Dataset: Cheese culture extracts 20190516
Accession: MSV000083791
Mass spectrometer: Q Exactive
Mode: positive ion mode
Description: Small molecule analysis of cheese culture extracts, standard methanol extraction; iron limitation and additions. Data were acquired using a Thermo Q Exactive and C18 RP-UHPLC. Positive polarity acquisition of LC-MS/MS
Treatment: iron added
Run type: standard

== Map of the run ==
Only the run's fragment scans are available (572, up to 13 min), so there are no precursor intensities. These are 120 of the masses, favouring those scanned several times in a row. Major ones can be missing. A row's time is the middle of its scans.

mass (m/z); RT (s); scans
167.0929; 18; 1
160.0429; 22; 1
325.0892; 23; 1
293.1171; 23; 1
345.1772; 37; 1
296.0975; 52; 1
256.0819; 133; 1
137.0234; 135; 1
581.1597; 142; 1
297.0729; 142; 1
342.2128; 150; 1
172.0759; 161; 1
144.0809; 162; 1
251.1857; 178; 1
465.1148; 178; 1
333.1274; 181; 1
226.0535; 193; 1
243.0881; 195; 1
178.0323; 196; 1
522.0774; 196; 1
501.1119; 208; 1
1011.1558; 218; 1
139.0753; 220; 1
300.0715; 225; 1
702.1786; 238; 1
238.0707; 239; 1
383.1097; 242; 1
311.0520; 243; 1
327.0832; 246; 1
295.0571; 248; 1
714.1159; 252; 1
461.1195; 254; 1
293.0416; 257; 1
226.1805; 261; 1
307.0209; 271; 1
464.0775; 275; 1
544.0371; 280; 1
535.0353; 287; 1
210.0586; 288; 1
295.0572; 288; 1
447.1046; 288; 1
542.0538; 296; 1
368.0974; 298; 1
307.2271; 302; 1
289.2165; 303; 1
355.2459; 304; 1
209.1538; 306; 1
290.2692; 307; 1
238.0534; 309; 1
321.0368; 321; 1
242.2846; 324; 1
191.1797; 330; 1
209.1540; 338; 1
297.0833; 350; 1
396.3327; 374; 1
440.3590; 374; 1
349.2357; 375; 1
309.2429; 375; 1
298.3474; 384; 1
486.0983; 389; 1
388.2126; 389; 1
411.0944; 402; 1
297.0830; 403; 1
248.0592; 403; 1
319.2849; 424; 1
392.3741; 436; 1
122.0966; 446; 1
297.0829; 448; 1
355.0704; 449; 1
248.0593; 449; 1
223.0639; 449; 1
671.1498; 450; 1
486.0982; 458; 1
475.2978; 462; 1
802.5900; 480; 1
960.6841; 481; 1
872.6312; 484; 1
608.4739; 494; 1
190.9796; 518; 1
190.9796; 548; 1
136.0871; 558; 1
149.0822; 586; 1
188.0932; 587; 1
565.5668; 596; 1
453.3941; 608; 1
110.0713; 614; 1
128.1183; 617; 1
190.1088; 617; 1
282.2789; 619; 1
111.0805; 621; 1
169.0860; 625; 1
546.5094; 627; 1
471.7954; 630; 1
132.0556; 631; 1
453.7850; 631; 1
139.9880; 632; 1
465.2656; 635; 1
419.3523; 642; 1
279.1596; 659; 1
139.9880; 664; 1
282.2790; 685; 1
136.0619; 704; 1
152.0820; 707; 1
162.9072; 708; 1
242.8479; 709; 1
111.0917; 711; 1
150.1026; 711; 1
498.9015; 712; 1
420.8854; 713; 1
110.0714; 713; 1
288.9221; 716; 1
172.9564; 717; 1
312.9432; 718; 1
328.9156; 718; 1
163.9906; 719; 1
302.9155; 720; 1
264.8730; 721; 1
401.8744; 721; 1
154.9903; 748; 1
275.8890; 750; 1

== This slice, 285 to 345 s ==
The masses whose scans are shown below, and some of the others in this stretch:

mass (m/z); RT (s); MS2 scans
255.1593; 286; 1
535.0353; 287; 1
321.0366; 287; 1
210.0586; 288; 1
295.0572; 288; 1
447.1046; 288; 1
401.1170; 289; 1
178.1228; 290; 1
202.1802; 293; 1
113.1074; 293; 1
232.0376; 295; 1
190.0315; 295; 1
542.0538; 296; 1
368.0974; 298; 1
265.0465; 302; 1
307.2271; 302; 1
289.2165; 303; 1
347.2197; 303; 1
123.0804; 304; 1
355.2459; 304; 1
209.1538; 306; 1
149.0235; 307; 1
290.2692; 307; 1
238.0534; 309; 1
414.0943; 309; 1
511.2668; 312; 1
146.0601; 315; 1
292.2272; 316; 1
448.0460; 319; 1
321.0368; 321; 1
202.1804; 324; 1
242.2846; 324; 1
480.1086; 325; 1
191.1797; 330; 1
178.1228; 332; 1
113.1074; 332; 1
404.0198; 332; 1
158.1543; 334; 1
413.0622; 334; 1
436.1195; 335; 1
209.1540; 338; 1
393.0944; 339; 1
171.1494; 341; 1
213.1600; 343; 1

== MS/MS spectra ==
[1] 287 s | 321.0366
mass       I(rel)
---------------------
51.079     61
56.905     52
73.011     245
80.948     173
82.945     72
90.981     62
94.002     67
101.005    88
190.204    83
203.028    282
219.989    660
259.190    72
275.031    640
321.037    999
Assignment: C14H13N2O3S2+; most likely C14H12N2O3S2 as [M+H]+. No structure assigned.
Chance of each structure for C14H12N2O3S2 [M+H]+:
CC1(C(=O)O)CSC(c2csc(-c3ccccc3O)n2)=N1 (in silico) (15%)
other (85%)
Peak assignments:
321.037 C14H13N2O3S2+ (precursor)
275.031 C13H11N2OS2+
219.989 C10H6NOS2+
203.028 C10H7N2OS+
101.005 C4H5OS+
73.011 C3H5S+

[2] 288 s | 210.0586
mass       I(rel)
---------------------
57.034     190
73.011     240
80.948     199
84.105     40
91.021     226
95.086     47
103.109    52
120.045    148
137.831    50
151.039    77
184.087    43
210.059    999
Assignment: C10H12NO2S+; most likely C10H11NO2S as [M+H]+. No structure assigned. Class: Phenols.
Chance of each structure for C10H11NO2S [M+H]+:
Aerugine, OCC1CSC(c2ccccc2O)=N1 (21%)
other (79%)
Peak assignments:
210.059 C10H12NO2S+ (precursor)
120.045 C7H6NO+
95.086 C7H11+
91.021 C3H7OS+
73.011 C3H5S+
57.034 C3H5O+

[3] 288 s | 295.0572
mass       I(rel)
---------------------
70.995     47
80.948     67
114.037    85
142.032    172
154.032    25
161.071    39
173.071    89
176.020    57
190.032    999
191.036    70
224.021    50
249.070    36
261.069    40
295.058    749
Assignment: C13H15N2O2S2+; most likely C13H14N2O2S2 as [M+H]+. No structure assigned.
Chance of each structure for C13H14N2O2S2 [M+H]+:
O=CC1CSC(C2CSC(c3ccccc3O)=N2)N1 (in silico) (20%)
other (80%)
Peak assignments:
295.058 C13H15N2O2S2+ (precursor)
224.021 C10H10NOS2+
190.032 C10H8NOS+
176.020 C6H10NOS2+
173.071 C10H9N2O+
142.032 C6H8NOS+
114.037 C5H8NS+
70.995 C3H3S+

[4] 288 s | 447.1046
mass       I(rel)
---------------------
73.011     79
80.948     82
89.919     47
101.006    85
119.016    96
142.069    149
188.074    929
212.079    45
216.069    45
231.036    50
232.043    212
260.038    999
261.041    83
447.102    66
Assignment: Ranked ion formulas (unconfirmed): C21H23N2O5S2+, score 0.77. Top candidate: [M+H]+ of C21H22N2O5S2. Assuming C21H23N2O5S2+: fragment formulas: 260.038 C13H10NO3S+, 232.043 C12H10NO2S+, 231.036 C6H15O5S2+, 216.069 C9H14NO3S+, 188.074 C8H14NO2S+, 142.069 C7H12NS+, 119.016 C4H7O2S+, 101.006 C4H5OS+, 73.011 C3H5S+.

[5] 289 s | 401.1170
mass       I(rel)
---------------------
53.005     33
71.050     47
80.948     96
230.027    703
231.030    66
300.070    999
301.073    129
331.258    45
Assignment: Ranked ion formulas (unconfirmed): C20H21N2O5S+, score 0.83. Top candidate: [M+H]+ of C20H20N2O5S. Assuming C20H21N2O5S+: assigned product ions: 300.070 C16H14NO3S+, 230.027 C12H8NO2S+, 71.050 C4H7O+.

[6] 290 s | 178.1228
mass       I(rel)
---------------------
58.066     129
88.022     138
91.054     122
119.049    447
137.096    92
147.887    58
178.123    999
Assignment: Composition C11H16NO+; not identified further.
Peak assignments:
178.123 C11H16NO+ (precursor)
137.096 C9H13O+
119.049 C8H7O+
91.054 C7H7+
58.066 C3H8N+

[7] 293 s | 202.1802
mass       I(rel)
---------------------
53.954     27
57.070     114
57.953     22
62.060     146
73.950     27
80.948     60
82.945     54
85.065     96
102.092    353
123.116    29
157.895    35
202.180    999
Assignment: [M+H]+ of C11H23NO2; a weak lead is 4-Hydroxy-1-(2-hydroxyethyl)-2,2,6,6-tetramethylpiperidine, CC1(C)CC(O)CC(C)(C)N1CCO or something close to it.
Chance of each structure for C11H23NO2 [M+H]+:
4-Hydroxy-1-(2-hydroxyethyl)-2,2,6,6-tetramethylpiperidine, CC1(C)CC(O)CC(C)(C)N1CCO (37%)
1-(2-hydroxyethyl)-2,2,5,6-tetramethylpiperidin-4-ol, CC1C(O)CC(C)(C)N(CCO)C1C (4%)
1-(2-hydroxyethyl)-2,2,5,5-tetramethylpiperidin-4-ol, CC1(C)CN(CCO)C(C)(C)CC1O (4%)
other (55%)
Peak assignments:
202.180 C11H24NO2+ (precursor)
123.116 C9H15+
102.092 C5H12NO+
85.065 C5H9O+
62.060 C2H8NO+
57.070 C4H9+

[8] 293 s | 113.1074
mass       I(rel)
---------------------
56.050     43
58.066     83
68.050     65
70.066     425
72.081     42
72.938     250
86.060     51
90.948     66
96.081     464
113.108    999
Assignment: C6H13N2+; most likely C6H12N2 as [M+H]+. No structure assigned.
Peak assignments:
113.108 C6H13N2+ (precursor)
96.081 C6H10N+
72.081 C4H10N+
70.066 C4H8N+
68.050 C4H6N+
58.066 C3H8N+
56.050 C3H6N+

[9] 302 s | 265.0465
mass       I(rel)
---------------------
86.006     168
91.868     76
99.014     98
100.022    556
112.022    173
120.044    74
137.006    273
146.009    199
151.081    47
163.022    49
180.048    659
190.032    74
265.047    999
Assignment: C12H13N2OS2+; most likely C12H12N2OS2 as [M+H]+. No structure assigned.
Chance of each structure for C12H12N2OS2 [M+H]+:
Oc1ccccc1C1=NC(C2N=CCS2)CS1 (in silico) (15%)
other (85%)
Peak assignments:
265.047 C12H13N2OS2+ (precursor)
190.032 C10H8NOS+
180.048 C9H10NOS+
163.022 C9H7OS+
146.009 C5H8NS2+
137.006 C7H5OS+
120.044 C7H6NO+
112.022 C5H6NS+
100.022 C4H6NS+
86.006 C3H4NS+

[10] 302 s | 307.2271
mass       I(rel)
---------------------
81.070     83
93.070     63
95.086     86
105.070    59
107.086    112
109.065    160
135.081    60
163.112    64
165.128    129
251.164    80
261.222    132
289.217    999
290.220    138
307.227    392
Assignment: Composition C19H31O3+; not identified further.
Chance of each structure for C19H30O3 [M+H]+:
9-(3-methyl-5-pentylfuran-2-yl)non-8-enoic acid, CCCCCc1cc(C)c(C=CCCCCCCC(=O)O)o1 (17%)
other (83%)
Peak assignments:
307.227 C19H31O3+ (precursor)
289.217 C19H29O2+
261.222 C18H29O+
251.164 C15H23O3+
165.128 C11H17O+
163.112 C11H15O+
135.081 C9H11O+
109.065 C7H9O+
107.086 C8H11+
105.070 C8H9+
95.086 C7H11+
93.070 C7H9+
81.070 C6H9+

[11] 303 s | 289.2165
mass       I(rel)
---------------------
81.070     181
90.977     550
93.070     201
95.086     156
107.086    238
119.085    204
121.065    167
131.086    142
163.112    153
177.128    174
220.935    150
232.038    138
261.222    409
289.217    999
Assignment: Composition C19H29O2+; not identified further.
Peak assignments:
289.217 C19H29O2+ (precursor)
261.222 C18H29O+
177.128 C12H17O+
163.112 C11H15O+
131.086 C10H11+
121.065 C8H9O+
119.085 C9H11+
107.086 C8H11+
95.086 C7H11+
93.070 C7H9+
81.070 C6H9+

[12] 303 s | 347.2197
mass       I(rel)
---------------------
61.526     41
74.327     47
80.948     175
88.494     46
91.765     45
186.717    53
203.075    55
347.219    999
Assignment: Ion formula probably C19H32NaO4+. This ion alone may not settle the call.

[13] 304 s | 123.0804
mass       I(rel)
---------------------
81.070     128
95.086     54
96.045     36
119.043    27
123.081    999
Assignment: Composition C8H11O+; not identified further.
Peak assignments:
123.081 C8H11O+ (precursor)
95.086 C7H11+
81.070 C6H9+

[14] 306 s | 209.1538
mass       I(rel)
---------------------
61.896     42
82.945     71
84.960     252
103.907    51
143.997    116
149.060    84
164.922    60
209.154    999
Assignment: Ion formula probably C13H21O2+.

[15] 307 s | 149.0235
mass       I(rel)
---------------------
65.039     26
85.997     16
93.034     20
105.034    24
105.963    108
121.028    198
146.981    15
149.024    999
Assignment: Composition C8H5O3+; not identified further.
Peak assignments:
149.024 C8H5O3+ (precursor)
121.028 C7H5O2+
105.034 C7H5O+
93.034 C6H5O+
65.039 C5H5+

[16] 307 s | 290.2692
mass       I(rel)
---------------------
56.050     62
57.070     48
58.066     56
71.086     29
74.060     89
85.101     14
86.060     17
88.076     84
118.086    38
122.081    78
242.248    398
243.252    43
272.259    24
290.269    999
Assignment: Composition C16H36NO3+; not identified further. Class: Organonitrogen compounds.
Peak assignments:
290.269 C16H36NO3+ (precursor)
272.259 C16H34NO2+
242.248 C15H32NO+
122.081 C4H12NO3+
118.086 C5H12NO2+
88.076 C4H10NO+
86.060 C4H8NO+
74.060 C3H8NO+
71.086 C5H11+
58.066 C3H8N+
57.070 C4H9+
56.050 C3H6N+

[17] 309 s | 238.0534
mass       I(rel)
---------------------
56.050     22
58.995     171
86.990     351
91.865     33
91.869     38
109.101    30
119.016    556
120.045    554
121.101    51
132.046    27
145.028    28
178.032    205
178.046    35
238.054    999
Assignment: C11H12NO3S+; most likely C11H11NO3S as [M+H]+. No structure assigned.
Chance of each structure for C11H11NO3S [M+H]+:
COC(=O)C1CSC(c2ccccc2O)=N1 (46%)
other (54%)
Peak assignments:
238.054 C11H12NO3S+ (precursor)
178.032 C9H8NOS+
145.028 C9H5O2+
120.045 C7H6NO+
119.016 C4H7O2S+
86.990 C3H3OS+
58.995 C2H3S+

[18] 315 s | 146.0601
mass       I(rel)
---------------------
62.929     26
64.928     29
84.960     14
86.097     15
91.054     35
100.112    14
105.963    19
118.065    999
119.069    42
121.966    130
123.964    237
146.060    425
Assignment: Ion formula probably C9H8NO+. This spectrum alone may not be enough to confirm it.
Peak assignments:
146.060 C9H8NO+ (precursor)
118.065 C8H8N+

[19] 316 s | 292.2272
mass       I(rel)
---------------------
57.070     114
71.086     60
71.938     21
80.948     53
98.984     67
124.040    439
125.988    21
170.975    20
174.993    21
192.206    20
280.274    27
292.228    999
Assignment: Ranked ion formulas (unconfirmed): C18H30NO2+, score 0.65. Top candidate: [M+H]+ of C18H29NO2. Assuming C18H30NO2+: assigned ions: 124.040 C6H6NO2+, 71.086 C5H11+, 57.070 C4H9+.

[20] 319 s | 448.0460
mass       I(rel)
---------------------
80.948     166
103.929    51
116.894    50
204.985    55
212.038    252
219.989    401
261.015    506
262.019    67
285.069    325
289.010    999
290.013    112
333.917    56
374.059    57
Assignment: C19H18N3O4S3+; most likely C19H17N3O4S3 as [M+H]+. No structure assigned.
Peak assignments:
289.010 C13H9N2O2S2+
285.069 C15H13N2O2S+
261.015 C12H9N2OS2+
219.989 C10H6NOS2+
212.038 C9H10NO3S+

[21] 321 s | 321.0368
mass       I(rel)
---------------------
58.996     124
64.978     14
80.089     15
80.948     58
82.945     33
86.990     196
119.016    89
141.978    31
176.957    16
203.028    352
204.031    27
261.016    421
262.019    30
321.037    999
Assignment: C14H13N2O3S2+; most likely C14H12N2O3S2 as [M+H]+. No structure assigned.
Chance of each structure for C14H12N2O3S2 [M+H]+:
COC(=O)C1CSC(c2csc(-c3ccccc3O)n2)=N1 (51%)
COC(=O)C1CSC(C=Cc2nc3ccc(O)cc3s2)=N1 (5%)
other (44%)
Peak assignments:
321.037 C14H13N2O3S2+ (precursor)
261.016 C12H9N2OS2+
203.028 C10H7N2OS+
141.978 C5H4NS2+
119.016 C4H7O2S+
86.990 C3H3OS+
58.996 C2H3S+

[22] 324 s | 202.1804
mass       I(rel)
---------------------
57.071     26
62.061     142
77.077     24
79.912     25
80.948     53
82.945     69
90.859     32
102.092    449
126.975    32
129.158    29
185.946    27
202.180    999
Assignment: Fragments with one fitting formula: 102.092 C5H12NO+, 62.061 C2H8NO+. Ranked ion formulas (unconfirmed): C11H24NO2+, score 0.43.

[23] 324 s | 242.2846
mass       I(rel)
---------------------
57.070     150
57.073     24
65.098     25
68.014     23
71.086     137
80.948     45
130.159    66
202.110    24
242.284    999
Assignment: Composition C16H36N+; not identified further.
Peak assignments:
242.284 C16H36N+ (precursor)
130.159 C8H20N+
71.086 C5H11+
57.070 C4H9+

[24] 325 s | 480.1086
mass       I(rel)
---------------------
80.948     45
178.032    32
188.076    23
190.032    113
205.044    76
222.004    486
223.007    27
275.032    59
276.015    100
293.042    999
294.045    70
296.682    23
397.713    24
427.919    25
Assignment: C21H26N3O4S3+; most likely C21H25N3O4S3 as [M+H]+. No structure assigned. Class: Carboxylic acids and derivatives.
Peak assignments:
293.042 C13H13N2O2S2+
222.004 C10H8NOS2+
205.044 C10H9N2OS+
190.032 C10H8NOS+

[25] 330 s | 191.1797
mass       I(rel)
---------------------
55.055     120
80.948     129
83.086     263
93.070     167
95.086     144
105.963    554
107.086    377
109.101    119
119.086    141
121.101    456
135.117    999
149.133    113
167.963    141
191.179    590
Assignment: Composition C14H23+; not identified further.
Peak assignments:
191.179 C14H23+ (precursor)
149.133 C11H17+
135.117 C10H15+
121.101 C9H13+
119.086 C9H11+
109.101 C8H13+
107.086 C8H11+
95.086 C7H11+
93.070 C7H9+
83.086 C6H11+
55.055 C4H7+

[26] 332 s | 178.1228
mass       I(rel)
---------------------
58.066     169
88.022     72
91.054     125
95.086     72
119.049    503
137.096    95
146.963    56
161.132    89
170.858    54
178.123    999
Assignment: Composition C11H16NO+; not identified further.
Chance of each structure for C11H16NO [M]+:
(3-formylphenyl)methyl-trimethylazanium, C[N+](C)(C)Cc1cccc(C=O)c1 (17%)
(2-formylphenyl)methyl-trimethylazanium, C[N+](C)(C)Cc1ccccc1C=O (17%)
trimethyl(phenacyl)azanium, C[N+](C)(C)CC(=O)c1ccccc1 (16%)
(4-formylphenyl)methyl-trimethylazanium, C[N+](C)(C)Cc1ccc(C=O)cc1 (4%)
other (46%)
Peak assignments:
178.123 C11H16NO+ (precursor)
137.096 C9H13O+
119.049 C8H7O+
95.086 C7H11+
91.054 C7H7+
58.066 C3H8N+

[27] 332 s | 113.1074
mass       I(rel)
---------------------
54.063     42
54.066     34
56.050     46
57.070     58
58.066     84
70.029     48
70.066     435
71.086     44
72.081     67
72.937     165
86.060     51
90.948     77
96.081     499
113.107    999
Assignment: C6H13N2+; most likely C6H12N2 as [M+H]+. No structure assigned.
Peak assignments:
113.107 C6H13N2+ (precursor)
96.081 C6H10N+
72.081 C4H10N+
71.086 C5H11+
70.066 C4H8N+
58.066 C3H8N+
57.070 C4H9+
56.050 C3H6N+

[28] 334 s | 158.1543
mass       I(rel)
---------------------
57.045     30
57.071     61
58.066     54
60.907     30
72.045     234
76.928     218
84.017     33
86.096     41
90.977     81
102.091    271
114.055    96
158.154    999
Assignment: C9H20NO+; most likely C9H19NO as [M+H]+. No structure assigned.
Peak assignments:
158.154 C9H20NO+ (precursor)
102.091 C5H12NO+
86.096 C5H12N+
72.045 C3H6NO+
58.066 C3H8N+
57.071 C4H9+

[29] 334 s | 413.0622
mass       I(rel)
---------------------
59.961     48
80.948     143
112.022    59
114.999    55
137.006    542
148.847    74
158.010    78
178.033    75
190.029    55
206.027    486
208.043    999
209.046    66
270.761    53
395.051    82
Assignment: Probably not a sample metabolite as such: iron adduct ion, FeC12H23NO11+.

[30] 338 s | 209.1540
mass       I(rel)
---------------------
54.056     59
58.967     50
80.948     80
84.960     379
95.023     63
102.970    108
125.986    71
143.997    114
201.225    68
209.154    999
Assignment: Composition C13H21O2+; not identified further. This scan alone may not settle the call.

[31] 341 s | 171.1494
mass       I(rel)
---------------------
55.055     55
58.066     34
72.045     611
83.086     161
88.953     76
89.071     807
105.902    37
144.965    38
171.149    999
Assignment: C9H19N2O+; most likely C9H18N2O as [M+H]+. No structure assigned.
Chance of each structure for C9H18N2O [M+H]+:
3-Cyclohexyl-1,1-dimethylurea, CN(C)C(=O)NC1CCCCC1 (14%)
other (86%)
Peak assignments:
171.149 C9H19N2O+ (precursor)
89.071 C3H9N2O+
83.086 C6H11+
72.045 C3H6NO+
58.066 C3H8N+
55.055 C4H7+

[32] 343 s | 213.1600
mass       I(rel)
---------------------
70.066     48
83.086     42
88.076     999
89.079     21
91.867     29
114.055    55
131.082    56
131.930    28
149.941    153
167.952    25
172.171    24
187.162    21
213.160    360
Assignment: C11H21N2O2+; most likely C11H20N2O2 as [M+H]+. No structure assigned. Class: Oxazinanes.
Chance of each structure for C11H20N2O2 [M+H]+:
N-cyclohexylmorpholine-4-carboxamide, O=C(NC1CCCCC1)N1CCOCC1 (24%)
other (76%)
Peak assignments:
213.160 C11H21N2O2+ (precursor)
131.082 C5H11N2O2+
114.055 C5H8NO2+
88.076 C4H10NO+
83.086 C6H11+
70.066 C4H8N+

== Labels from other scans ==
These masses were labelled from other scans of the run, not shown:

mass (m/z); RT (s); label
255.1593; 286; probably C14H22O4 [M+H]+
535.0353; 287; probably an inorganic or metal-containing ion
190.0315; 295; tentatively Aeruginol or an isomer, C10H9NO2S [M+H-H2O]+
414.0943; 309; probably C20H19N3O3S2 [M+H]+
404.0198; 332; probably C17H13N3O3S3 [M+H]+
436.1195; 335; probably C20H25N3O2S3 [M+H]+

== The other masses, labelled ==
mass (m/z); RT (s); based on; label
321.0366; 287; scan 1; probably C14H12N2O3S2 [M+H]+
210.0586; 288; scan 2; probably C10H11NO2S [M+H]+
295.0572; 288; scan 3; probably C13H14N2O2S2 [M+H]+
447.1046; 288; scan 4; no label
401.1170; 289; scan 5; no label
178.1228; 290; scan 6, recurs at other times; C11H16NO+ (perhaps background, or a peak's tail)
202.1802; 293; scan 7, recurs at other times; tentatively 4-Hydroxy-1-(2-hydroxyethyl)-2,2,6,6-tetramethylpiperidine or an isomer, C11H23NO2 [M+H]+, usually a lab contaminant (perhaps background, or a peak's tail)
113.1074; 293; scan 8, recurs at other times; probably C6H12N2 [M+H]+ (perhaps background, or a peak's tail)
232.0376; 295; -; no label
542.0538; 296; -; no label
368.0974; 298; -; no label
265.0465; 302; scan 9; probably C12H12N2OS2 [M+H]+
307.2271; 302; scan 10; C19H31O3+
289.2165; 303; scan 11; C19H29O2+
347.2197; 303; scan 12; tentatively C19H32NaO4+
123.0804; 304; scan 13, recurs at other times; C8H11O+ (perhaps background, or a peak's tail)
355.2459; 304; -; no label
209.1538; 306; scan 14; tentatively C13H21O2+
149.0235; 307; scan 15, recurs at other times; C8H5O3+ (perhaps background, or a peak's tail)
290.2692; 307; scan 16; C16H36NO3+
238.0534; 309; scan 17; probably C11H11NO3S [M+H]+
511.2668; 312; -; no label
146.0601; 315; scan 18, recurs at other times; tentatively C9H8NO+ (perhaps background, or a peak's tail)
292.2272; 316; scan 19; no label
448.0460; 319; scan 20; probably C19H17N3O4S3 [M+H]+
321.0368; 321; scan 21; probably C14H12N2O3S2 [M+H]+
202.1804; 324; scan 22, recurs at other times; no label (perhaps background, or a peak's tail)
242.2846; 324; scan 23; C16H36N+
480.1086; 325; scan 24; probably C21H25N3O4S3 [M+H]+
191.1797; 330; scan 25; C14H23+
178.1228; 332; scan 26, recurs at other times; C11H16NO+ (perhaps background, or a peak's tail)
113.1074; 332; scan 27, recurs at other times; probably C6H12N2 [M+H]+ (perhaps background, or a peak's tail)
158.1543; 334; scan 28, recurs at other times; probably C9H19NO [M+H]+ (perhaps background, or a peak's tail)
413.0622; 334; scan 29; probably an iron adduct ion
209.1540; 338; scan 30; probably C13H21O2+
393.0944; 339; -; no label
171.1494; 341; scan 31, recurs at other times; probably C9H18N2O [M+H]+ (perhaps background, or a peak's tail)
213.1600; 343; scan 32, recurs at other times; probably C11H20N2O2 [M+H]+ (perhaps background, or a peak's tail)